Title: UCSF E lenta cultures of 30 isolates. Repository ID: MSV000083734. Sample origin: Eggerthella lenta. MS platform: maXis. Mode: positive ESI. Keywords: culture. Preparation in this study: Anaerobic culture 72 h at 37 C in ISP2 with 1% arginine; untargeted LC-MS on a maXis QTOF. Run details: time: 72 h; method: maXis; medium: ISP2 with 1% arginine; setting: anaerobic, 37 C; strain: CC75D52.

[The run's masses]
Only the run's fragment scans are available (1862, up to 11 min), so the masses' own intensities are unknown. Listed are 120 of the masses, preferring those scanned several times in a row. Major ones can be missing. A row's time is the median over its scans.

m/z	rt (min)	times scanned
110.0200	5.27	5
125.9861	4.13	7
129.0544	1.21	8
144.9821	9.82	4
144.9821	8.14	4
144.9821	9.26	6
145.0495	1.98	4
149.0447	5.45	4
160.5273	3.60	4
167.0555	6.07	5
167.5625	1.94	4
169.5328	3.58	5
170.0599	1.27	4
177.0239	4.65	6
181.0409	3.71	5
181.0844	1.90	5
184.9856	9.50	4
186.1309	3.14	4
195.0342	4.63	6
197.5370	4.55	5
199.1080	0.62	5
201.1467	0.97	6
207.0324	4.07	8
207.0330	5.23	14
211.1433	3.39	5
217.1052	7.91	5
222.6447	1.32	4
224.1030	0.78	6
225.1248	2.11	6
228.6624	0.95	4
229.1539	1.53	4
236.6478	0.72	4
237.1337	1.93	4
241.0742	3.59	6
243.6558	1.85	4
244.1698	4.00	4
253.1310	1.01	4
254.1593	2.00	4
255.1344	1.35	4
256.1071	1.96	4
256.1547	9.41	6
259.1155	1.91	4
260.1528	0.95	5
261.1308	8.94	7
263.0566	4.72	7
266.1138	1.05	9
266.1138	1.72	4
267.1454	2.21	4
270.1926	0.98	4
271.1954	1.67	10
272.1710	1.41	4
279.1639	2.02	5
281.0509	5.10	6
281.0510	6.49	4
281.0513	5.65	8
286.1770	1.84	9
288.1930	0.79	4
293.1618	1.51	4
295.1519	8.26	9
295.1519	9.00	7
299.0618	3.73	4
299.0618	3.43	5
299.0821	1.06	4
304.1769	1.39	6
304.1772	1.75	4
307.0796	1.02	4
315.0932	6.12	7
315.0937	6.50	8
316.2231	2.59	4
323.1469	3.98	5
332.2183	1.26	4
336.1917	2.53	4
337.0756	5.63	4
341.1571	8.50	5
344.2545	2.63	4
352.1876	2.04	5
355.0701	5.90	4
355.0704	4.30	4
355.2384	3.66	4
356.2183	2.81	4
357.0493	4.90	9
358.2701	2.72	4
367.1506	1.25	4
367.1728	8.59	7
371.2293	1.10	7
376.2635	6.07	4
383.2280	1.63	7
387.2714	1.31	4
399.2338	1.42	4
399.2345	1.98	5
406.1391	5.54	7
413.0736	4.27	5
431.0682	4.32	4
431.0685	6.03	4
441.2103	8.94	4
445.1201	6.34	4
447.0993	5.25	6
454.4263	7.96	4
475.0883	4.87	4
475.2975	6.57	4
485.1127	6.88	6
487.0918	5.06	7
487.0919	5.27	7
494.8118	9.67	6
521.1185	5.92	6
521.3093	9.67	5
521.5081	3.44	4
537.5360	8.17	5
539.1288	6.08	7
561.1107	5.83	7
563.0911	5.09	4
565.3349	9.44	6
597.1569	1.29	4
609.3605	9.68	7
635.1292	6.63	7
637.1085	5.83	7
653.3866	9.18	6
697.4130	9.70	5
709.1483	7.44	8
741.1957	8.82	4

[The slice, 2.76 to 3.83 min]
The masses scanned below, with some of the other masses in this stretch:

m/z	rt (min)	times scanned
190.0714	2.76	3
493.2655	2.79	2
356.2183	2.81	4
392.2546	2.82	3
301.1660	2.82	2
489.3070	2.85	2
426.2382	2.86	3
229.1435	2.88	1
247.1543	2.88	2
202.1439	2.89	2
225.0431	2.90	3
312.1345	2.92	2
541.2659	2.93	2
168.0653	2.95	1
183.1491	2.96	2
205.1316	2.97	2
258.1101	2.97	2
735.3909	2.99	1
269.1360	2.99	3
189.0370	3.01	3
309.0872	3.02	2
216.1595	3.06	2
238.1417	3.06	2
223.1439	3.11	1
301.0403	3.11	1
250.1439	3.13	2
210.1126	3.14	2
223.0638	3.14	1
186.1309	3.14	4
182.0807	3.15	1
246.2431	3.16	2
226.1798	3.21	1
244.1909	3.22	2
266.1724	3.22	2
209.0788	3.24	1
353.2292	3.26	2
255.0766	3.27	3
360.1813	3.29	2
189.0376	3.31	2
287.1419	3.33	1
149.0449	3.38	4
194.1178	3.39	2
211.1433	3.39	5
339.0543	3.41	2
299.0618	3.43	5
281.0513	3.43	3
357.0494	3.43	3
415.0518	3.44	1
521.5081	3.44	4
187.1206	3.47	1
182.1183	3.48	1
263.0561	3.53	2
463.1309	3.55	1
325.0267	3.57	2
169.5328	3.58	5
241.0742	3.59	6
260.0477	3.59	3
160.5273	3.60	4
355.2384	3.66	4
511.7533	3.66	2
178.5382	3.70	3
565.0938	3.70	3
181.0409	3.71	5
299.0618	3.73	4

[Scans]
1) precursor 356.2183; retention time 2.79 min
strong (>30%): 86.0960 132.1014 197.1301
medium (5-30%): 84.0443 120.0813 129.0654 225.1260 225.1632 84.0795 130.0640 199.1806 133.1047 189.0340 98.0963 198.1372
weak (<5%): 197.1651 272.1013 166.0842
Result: Ion C17H30N3O5+, likely [M+H]+ of C17H29N3O5; structure open.
Assigned peaks: 84.0443 C4H6NO+; 86.0960 C5H12N+; 98.0963 C6H12N+; 120.0813 C8H10N+; 129.0654 C5H9N2O2+; 132.1014 C6H14NO2+; 197.1301 C10H17N2O2+; 197.1651 C11H21N2O+; 199.1806 C11H23N2O+

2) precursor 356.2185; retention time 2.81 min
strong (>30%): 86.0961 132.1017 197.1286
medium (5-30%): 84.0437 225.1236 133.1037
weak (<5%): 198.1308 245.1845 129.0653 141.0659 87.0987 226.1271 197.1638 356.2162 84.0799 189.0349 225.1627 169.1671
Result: The ion is C17H30N3O5+.
Assigned peaks: 84.0437 C4H6NO+; 86.0961 C5H12N+; 132.1017 C6H14NO2+; 197.1286 C10H17N2O2+; 225.1236 C11H17N2O3+; 356.2162 C17H30N3O5+ precursor

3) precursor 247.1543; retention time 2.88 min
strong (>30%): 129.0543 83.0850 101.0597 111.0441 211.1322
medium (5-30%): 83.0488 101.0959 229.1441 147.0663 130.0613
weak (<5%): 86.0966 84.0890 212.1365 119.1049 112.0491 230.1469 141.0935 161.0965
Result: Ion C12H23O5+, likely [M+H]+ of C12H22O5; structure open.
Candidates for C12H22O5 [M+H]+, with the chance of each: 6-(6-hydroxyhexoxy)-6-oxohexanoic acid, O=C(O)CCCCC(=O)OCCCCCCO (in silico), p=6%; 6-(3-hydroxyhexoxy)-6-oxohexanoic acid, CCCC(O)CCOC(=O)CCCCC(=O)O, p=6%; 6-(4-hydroxyhexoxy)-6-oxohexanoic acid, CCC(O)CCCOC(=O)CCCCC(=O)O, p=4%; 6-(2-hydroxyhexoxy)-6-oxohexanoic acid, CCCCC(O)COC(=O)CCCCC(=O)O, p=4%; none of these, p=80%
Assigned peaks: 83.0488 C5H7O+; 83.0850 C6H11+; 101.0597 C5H9O2+; 101.0959 C6H13O+; 111.0441 C6H7O2+; 129.0543 C6H9O3+; 147.0663 C6H11O4+; 211.1322 C12H19O3+ (2 H2O lost); 229.1441 C12H21O4+ (H2O lost)

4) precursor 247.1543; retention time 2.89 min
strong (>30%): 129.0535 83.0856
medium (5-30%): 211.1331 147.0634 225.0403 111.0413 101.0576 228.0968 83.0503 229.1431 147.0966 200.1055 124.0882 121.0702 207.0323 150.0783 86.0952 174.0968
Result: Ion C12H23O5+, likely [M+H]+ of C12H22O5; structure open.

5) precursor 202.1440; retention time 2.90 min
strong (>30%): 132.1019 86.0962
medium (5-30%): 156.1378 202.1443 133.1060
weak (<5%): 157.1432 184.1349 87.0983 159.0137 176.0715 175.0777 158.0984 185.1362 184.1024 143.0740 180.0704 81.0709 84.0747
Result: Ion C10H20NO3+, likely [M+H]+ of C10H19NO3; structure open.
Assigned peaks: 86.0962 C5H12N+; 132.1019 C6H14NO2+ (C4H6O lost); 156.1378 C9H18NO+ (CH2O2 lost); 202.1443 C10H20NO3+ precursor

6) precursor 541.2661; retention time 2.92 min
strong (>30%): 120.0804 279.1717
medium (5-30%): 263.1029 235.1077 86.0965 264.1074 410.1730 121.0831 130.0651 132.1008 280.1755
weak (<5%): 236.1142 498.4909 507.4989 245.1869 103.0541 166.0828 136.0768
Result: Ion C28H37N4O7+, likely [M+H]+ of C28H36N4O7; structure open.
Assigned peaks: 86.0965 C5H12N+; 120.0804 C8H10N+; 130.0651 C9H8N+; 235.1077 C12H15N2O3+; 236.1142 C9H18NO6+; 263.1029 C13H15N2O4+; 279.1717 C15H23N2O3+; 410.1730 C22H24N3O5+

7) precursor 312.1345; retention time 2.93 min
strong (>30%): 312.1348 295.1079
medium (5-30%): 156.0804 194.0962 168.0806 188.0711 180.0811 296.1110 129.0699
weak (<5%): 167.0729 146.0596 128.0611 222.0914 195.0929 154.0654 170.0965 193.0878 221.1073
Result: Ion C17H18N3O3+, likely [M+H]+ of C17H17N3O3; structure open.
Assigned peaks: 129.0699 C10H9+; 146.0596 C9H8NO+; 154.0654 C11H8N+; 156.0804 C11H10N+; 167.0729 C12H9N+•; 168.0806 C12H10N+; 170.0965 C12H12N+; 180.0811 C13H10N+; 188.0711 C11H10NO2+; 194.0962 C14H12N+; 195.0929 C13H11N2+; 221.1073 C15H13N2+ (C2H5NO3 lost); 222.0914 C15H12NO+ (C2H6N2O2 lost); 295.1079 C17H15N2O3+ (NH3 lost); 312.1348 C17H18N3O3+ precursor

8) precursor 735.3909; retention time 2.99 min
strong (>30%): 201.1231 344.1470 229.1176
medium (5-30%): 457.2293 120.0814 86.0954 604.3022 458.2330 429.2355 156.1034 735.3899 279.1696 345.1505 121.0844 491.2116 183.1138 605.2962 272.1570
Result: Ion C35H55N6O11+, likely [M+H]+ of C35H54N6O11; structure open. A better scan would help confirm this.
Assigned peaks: 120.0814 C8H10N+; 183.1138 C9H15N2O2+; 201.1231 C9H17N2O3+; 272.1570 C7H22N5O6+; 344.1470 C14H22N3O7+; 457.2293 C20H33N4O8+; 735.3899 C35H55N6O11+ precursor

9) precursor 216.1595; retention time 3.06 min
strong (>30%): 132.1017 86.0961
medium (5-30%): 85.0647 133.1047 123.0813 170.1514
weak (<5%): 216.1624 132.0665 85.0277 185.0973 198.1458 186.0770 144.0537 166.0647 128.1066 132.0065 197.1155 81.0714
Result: Ion C11H22NO3+, likely [M+H]+ of C11H21NO3; structure open.
Candidates for C11H21NO3 [M+H]+, with the chance of each: 4-methyl-2-(3-methylbutanoylamino)pentanoic acid, CC(C)CC(=O)NC(CC(C)C)C(=O)O (in silico), p=5%; 4-methyl-2-(2-methylbutanoylamino)pentanoic acid, CCC(C)C(=O)NC(CC(C)C)C(=O)O, p=5%; none of these, p=90%
Assigned peaks: 85.0647 C5H9O+; 86.0961 C5H12N+; 123.0813 C8H11O+; 132.1017 C6H14NO2+ (C5H8O lost); 216.1624 C11H22NO3+ precursor

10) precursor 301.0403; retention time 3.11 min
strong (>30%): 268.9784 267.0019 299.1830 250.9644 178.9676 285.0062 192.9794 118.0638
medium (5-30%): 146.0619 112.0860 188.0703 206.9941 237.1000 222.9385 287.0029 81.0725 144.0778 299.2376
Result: Unknown.

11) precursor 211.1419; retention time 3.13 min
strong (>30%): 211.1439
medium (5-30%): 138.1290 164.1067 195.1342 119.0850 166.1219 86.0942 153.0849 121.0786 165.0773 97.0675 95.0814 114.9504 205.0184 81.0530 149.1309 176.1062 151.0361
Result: By mass alone: 119.0850 C9H11+.

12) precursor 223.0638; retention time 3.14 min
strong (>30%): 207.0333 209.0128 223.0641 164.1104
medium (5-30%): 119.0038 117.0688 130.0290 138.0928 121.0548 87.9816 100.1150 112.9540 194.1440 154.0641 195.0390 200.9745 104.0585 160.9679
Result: Unassigned.

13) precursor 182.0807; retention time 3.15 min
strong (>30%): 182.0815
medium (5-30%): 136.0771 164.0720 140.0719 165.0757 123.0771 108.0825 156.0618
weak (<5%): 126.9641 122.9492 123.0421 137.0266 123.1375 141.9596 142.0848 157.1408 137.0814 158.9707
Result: The ion is C9H12NO3+. A better scan would help confirm this.

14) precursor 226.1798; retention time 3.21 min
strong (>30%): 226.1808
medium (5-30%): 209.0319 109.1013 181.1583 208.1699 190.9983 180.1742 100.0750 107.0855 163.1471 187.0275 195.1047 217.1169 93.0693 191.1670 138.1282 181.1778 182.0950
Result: Tentative composition C13H24NO2+.

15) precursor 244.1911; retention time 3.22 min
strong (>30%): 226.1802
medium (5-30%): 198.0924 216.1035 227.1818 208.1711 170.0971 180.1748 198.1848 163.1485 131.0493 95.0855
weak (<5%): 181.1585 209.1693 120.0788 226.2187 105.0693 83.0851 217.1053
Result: Ion C13H26NO3+, likely [M+H]+ of C13H25NO3; structure open.
Assigned peaks: 95.0855 C7H11+; 163.1485 C12H19+; 180.1748 C12H22N+ (CH2O2 + H2O lost); 181.1585 C12H21O+ (CH5NO2 lost); 198.1848 C12H24NO+ (CH2O2 lost); 208.1711 C13H22NO+ (2 H2O lost); 226.1802 C13H24NO2+ (H2O lost)

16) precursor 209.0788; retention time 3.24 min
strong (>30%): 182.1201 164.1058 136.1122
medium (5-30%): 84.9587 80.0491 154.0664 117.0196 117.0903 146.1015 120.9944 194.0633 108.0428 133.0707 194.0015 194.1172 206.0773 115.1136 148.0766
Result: By mass alone: 80.0491 C5H6N+.

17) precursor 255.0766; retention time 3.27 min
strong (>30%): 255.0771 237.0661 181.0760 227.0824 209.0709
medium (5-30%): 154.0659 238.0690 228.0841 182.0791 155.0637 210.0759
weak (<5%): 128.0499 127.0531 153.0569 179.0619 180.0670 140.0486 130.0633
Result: Ion C14H11N2O3+, likely [M+H]+ of C14H10N2O3; structure open.
Candidates for C14H10N2O3 [M+H]+, with the chance of each: 9H-Pyrido(3,4-b)indole-3-carboxylic acid, 1-acetyl-, CC(=O)c1nc(C(=O)O)cc2c1[nH]c1ccccc12, p=15%; O=C(O)c1cc2c([nH]c3ccccc32)c(C=CO)n1 (in silico), p=10%; none of these, p=75%
Assigned peaks: 128.0499 C9H6N+; 154.0659 C11H8N+; 181.0760 C12H9N2+ (C2H2O3 lost); 209.0709 C13H9N2O+ (CH2O2 lost); 227.0824 C13H11N2O2+ (CO lost); 237.0661 C14H9N2O2+ (H2O lost); 255.0771 C14H11N2O3+ precursor

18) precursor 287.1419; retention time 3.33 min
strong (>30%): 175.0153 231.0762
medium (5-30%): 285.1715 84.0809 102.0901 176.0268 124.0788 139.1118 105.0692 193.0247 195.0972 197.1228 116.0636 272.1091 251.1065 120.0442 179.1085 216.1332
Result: By mass alone: 84.0809 C5H10N+.

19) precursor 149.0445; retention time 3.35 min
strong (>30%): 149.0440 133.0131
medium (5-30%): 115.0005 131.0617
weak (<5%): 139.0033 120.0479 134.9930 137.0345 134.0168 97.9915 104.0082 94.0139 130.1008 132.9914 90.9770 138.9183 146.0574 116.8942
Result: Tentative composition C5H9O5+. A better scan would help confirm this.
Assigned peaks: 133.0131 C4H5O5+ (CH4 lost); 149.0440 C5H9O5+ precursor

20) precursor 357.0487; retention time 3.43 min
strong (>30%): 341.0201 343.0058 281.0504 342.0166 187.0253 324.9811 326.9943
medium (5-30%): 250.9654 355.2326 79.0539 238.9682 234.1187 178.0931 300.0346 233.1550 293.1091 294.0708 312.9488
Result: By mass alone: 79.0539 C6H7+.

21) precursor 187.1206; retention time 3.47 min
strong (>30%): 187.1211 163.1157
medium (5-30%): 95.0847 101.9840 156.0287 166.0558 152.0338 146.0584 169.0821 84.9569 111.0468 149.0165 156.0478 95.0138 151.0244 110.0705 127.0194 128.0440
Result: Tentative composition C10H16N2Na+. Another ion of the same compound would help confirm this.

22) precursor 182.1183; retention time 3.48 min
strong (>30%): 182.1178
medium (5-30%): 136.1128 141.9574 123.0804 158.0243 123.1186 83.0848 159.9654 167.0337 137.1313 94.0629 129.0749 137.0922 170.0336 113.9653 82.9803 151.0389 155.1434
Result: The ion is C10H16NO2+.

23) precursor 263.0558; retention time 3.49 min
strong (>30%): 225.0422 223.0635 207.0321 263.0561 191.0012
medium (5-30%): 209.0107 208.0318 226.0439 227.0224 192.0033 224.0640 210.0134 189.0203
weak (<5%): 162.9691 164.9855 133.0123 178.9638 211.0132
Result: Likely siloxane background ion.

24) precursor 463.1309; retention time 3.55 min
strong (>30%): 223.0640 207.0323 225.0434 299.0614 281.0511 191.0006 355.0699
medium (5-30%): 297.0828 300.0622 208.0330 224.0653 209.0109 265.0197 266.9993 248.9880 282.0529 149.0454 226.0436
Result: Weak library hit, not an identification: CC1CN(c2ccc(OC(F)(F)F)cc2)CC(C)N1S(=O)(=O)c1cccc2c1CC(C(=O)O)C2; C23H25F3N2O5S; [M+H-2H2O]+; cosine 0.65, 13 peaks.

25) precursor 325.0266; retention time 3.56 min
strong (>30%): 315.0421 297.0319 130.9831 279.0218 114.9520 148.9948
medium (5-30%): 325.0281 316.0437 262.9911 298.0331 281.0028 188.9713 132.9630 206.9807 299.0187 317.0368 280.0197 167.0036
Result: Reads as calcium adduct ion (CaC9H17O8S+).

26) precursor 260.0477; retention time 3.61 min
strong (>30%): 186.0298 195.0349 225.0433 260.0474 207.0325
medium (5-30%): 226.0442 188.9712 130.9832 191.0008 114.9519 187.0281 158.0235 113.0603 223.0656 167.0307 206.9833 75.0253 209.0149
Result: Likely metal adduct ion.

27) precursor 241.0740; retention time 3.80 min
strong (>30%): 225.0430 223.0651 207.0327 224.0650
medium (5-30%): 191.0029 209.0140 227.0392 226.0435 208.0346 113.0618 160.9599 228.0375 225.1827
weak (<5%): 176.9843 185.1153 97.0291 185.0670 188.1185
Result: Likely siloxane background ion.

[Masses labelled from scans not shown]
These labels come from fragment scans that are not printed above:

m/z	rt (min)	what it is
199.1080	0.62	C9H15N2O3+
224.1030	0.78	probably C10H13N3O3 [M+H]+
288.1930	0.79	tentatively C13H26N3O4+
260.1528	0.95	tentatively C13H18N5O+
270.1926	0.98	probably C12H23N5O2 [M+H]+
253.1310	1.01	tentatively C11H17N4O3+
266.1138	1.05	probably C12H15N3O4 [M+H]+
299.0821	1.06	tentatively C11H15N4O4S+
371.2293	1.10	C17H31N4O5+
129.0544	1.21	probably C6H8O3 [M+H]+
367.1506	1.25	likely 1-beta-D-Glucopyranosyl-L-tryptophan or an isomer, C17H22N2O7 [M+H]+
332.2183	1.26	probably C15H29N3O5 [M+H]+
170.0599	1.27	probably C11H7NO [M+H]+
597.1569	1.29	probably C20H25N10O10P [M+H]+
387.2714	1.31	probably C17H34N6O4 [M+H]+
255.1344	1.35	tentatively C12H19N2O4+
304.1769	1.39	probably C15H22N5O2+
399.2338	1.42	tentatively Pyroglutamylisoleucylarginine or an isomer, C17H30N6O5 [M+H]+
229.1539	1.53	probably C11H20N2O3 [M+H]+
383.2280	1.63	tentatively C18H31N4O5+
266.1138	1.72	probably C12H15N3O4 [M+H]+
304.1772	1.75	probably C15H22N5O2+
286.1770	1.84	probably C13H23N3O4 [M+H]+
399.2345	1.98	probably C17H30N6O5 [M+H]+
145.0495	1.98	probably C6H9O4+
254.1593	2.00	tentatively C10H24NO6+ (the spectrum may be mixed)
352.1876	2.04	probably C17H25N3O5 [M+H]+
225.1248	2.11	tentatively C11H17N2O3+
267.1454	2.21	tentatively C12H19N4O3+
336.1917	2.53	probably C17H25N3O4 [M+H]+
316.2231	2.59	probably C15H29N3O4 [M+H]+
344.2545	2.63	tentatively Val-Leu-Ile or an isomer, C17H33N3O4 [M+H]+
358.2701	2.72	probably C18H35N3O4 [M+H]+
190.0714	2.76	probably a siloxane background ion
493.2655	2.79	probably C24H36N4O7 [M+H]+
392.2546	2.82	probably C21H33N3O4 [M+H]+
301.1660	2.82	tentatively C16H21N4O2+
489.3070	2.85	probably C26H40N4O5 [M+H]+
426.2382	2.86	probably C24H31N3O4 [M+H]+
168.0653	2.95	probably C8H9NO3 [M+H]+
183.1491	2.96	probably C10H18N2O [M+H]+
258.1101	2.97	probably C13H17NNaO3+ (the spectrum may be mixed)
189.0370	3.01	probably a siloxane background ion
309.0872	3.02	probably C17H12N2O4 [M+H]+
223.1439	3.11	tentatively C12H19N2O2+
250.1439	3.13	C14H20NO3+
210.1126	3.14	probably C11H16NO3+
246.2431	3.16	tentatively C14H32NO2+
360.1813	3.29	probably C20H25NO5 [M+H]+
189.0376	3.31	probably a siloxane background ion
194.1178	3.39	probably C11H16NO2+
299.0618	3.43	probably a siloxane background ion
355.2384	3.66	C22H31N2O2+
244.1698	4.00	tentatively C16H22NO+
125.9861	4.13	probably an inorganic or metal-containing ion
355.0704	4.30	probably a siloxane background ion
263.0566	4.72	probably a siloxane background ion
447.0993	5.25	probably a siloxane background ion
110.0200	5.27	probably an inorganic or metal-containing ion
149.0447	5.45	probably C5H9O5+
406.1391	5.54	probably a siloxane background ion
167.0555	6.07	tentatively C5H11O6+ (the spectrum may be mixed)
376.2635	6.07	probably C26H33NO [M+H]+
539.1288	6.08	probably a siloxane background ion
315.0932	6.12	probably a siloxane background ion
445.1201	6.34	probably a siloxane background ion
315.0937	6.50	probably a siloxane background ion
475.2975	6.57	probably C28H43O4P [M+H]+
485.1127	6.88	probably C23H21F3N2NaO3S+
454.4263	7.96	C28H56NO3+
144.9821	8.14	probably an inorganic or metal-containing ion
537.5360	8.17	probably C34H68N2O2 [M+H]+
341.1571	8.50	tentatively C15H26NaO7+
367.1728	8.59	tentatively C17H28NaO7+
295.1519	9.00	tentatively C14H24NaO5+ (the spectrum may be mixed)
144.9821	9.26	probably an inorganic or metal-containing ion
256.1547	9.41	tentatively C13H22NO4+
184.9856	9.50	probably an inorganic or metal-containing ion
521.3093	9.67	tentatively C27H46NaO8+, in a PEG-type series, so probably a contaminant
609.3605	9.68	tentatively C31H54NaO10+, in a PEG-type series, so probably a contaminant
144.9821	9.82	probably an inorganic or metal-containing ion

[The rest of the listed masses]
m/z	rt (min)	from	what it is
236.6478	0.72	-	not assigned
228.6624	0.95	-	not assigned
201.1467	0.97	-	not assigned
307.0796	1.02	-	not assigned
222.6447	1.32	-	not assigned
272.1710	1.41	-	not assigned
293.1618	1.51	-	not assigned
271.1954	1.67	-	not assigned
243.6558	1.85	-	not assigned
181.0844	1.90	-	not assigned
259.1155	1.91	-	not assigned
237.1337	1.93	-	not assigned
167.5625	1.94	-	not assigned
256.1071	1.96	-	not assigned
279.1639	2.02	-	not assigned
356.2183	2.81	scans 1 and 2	probably C17H29N3O5 [M+H]+
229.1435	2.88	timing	probably [M+H-H2O]+ of the molecule that gives 247.1543 (C12H22O5)
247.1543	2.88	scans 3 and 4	probably C12H22O5 [M+H]+
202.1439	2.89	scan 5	probably C10H19NO3 [M+H]+
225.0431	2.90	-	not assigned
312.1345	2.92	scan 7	probably C17H17N3O3 [M+H]+
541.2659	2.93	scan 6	probably C28H36N4O7 [M+H]+
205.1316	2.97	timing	probably [M+Na]+ of the molecule that gives 183.1491 (C10H18N2O)
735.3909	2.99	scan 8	probably C35H54N6O11 [M+H]+
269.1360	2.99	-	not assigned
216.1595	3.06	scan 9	probably C11H21NO3 [M+H]+
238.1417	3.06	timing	probably [M+Na]+ of the molecule that gives 216.1595 (C11H21NO3)
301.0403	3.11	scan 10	not assigned
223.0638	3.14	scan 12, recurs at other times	not assigned (perhaps background, or a peak's tail)
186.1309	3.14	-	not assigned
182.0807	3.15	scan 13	probably C9H12NO3+
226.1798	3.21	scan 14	tentatively C13H24NO2+
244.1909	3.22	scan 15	probably C13H25NO3 [M+H]+
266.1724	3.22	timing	probably [M+Na]+ of the molecule that gives 244.1909 (C13H25NO3)
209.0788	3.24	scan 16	not assigned
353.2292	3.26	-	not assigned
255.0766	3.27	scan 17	probably C14H10N2O3 [M+H]+
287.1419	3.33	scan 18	not assigned
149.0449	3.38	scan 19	tentatively C5H9O5+
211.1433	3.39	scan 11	not assigned
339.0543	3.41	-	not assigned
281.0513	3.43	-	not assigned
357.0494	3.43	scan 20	not assigned
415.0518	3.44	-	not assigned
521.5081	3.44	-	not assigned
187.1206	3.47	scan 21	tentatively C10H16N2Na+
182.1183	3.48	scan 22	probably C10H16NO2+
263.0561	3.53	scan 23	probably a siloxane background ion
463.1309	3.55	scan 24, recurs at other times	not assigned (perhaps background, or a peak's tail)
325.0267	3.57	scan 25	probably a calcium adduct ion
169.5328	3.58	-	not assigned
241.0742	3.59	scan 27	probably a siloxane background ion
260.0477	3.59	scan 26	probably a metal adduct ion
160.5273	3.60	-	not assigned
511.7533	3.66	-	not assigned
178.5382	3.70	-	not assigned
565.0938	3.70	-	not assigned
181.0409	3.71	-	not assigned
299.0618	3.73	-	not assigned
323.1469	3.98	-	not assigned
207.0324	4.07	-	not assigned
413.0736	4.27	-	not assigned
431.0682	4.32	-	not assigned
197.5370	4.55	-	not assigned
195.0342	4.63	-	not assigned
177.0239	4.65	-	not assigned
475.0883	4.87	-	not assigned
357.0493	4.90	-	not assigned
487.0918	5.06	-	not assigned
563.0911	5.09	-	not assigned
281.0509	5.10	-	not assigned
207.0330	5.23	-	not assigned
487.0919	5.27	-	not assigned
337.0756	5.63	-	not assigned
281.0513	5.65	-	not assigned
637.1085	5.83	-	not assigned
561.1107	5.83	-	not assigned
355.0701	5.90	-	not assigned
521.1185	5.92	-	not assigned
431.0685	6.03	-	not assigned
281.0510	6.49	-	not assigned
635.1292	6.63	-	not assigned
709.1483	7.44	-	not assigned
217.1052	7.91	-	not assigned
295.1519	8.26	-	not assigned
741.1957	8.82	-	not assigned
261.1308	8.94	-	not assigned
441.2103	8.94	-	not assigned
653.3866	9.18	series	probably an ethoxylated polymer, in a series with steps of C2H4O
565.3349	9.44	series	probably an ethoxylated polymer, in a series with steps of C2H4O
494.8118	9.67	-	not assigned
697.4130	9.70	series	probably an ethoxylated polymer, in a series with steps of C2H4O

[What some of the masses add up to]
- At 2.88 min, 2 masses probably come from one molecule, C12H22O5: 247.1543 [M+H]+ and 229.1435 [M+H-H2O]+.
- At 2.96 min, 2 masses probably come from one molecule, C10H18N2O: 183.1491 [M+H]+ and 205.1316 [M+Na]+.
- At 3.06 min, 2 masses probably come from one molecule, C11H21NO3: 216.1595 [M+H]+ and 238.1417 [M+Na]+.
- At 3.22 min, 2 masses probably come from one molecule, C13H25NO3: 244.1909 [M+H]+ and 266.1724 [M+Na]+.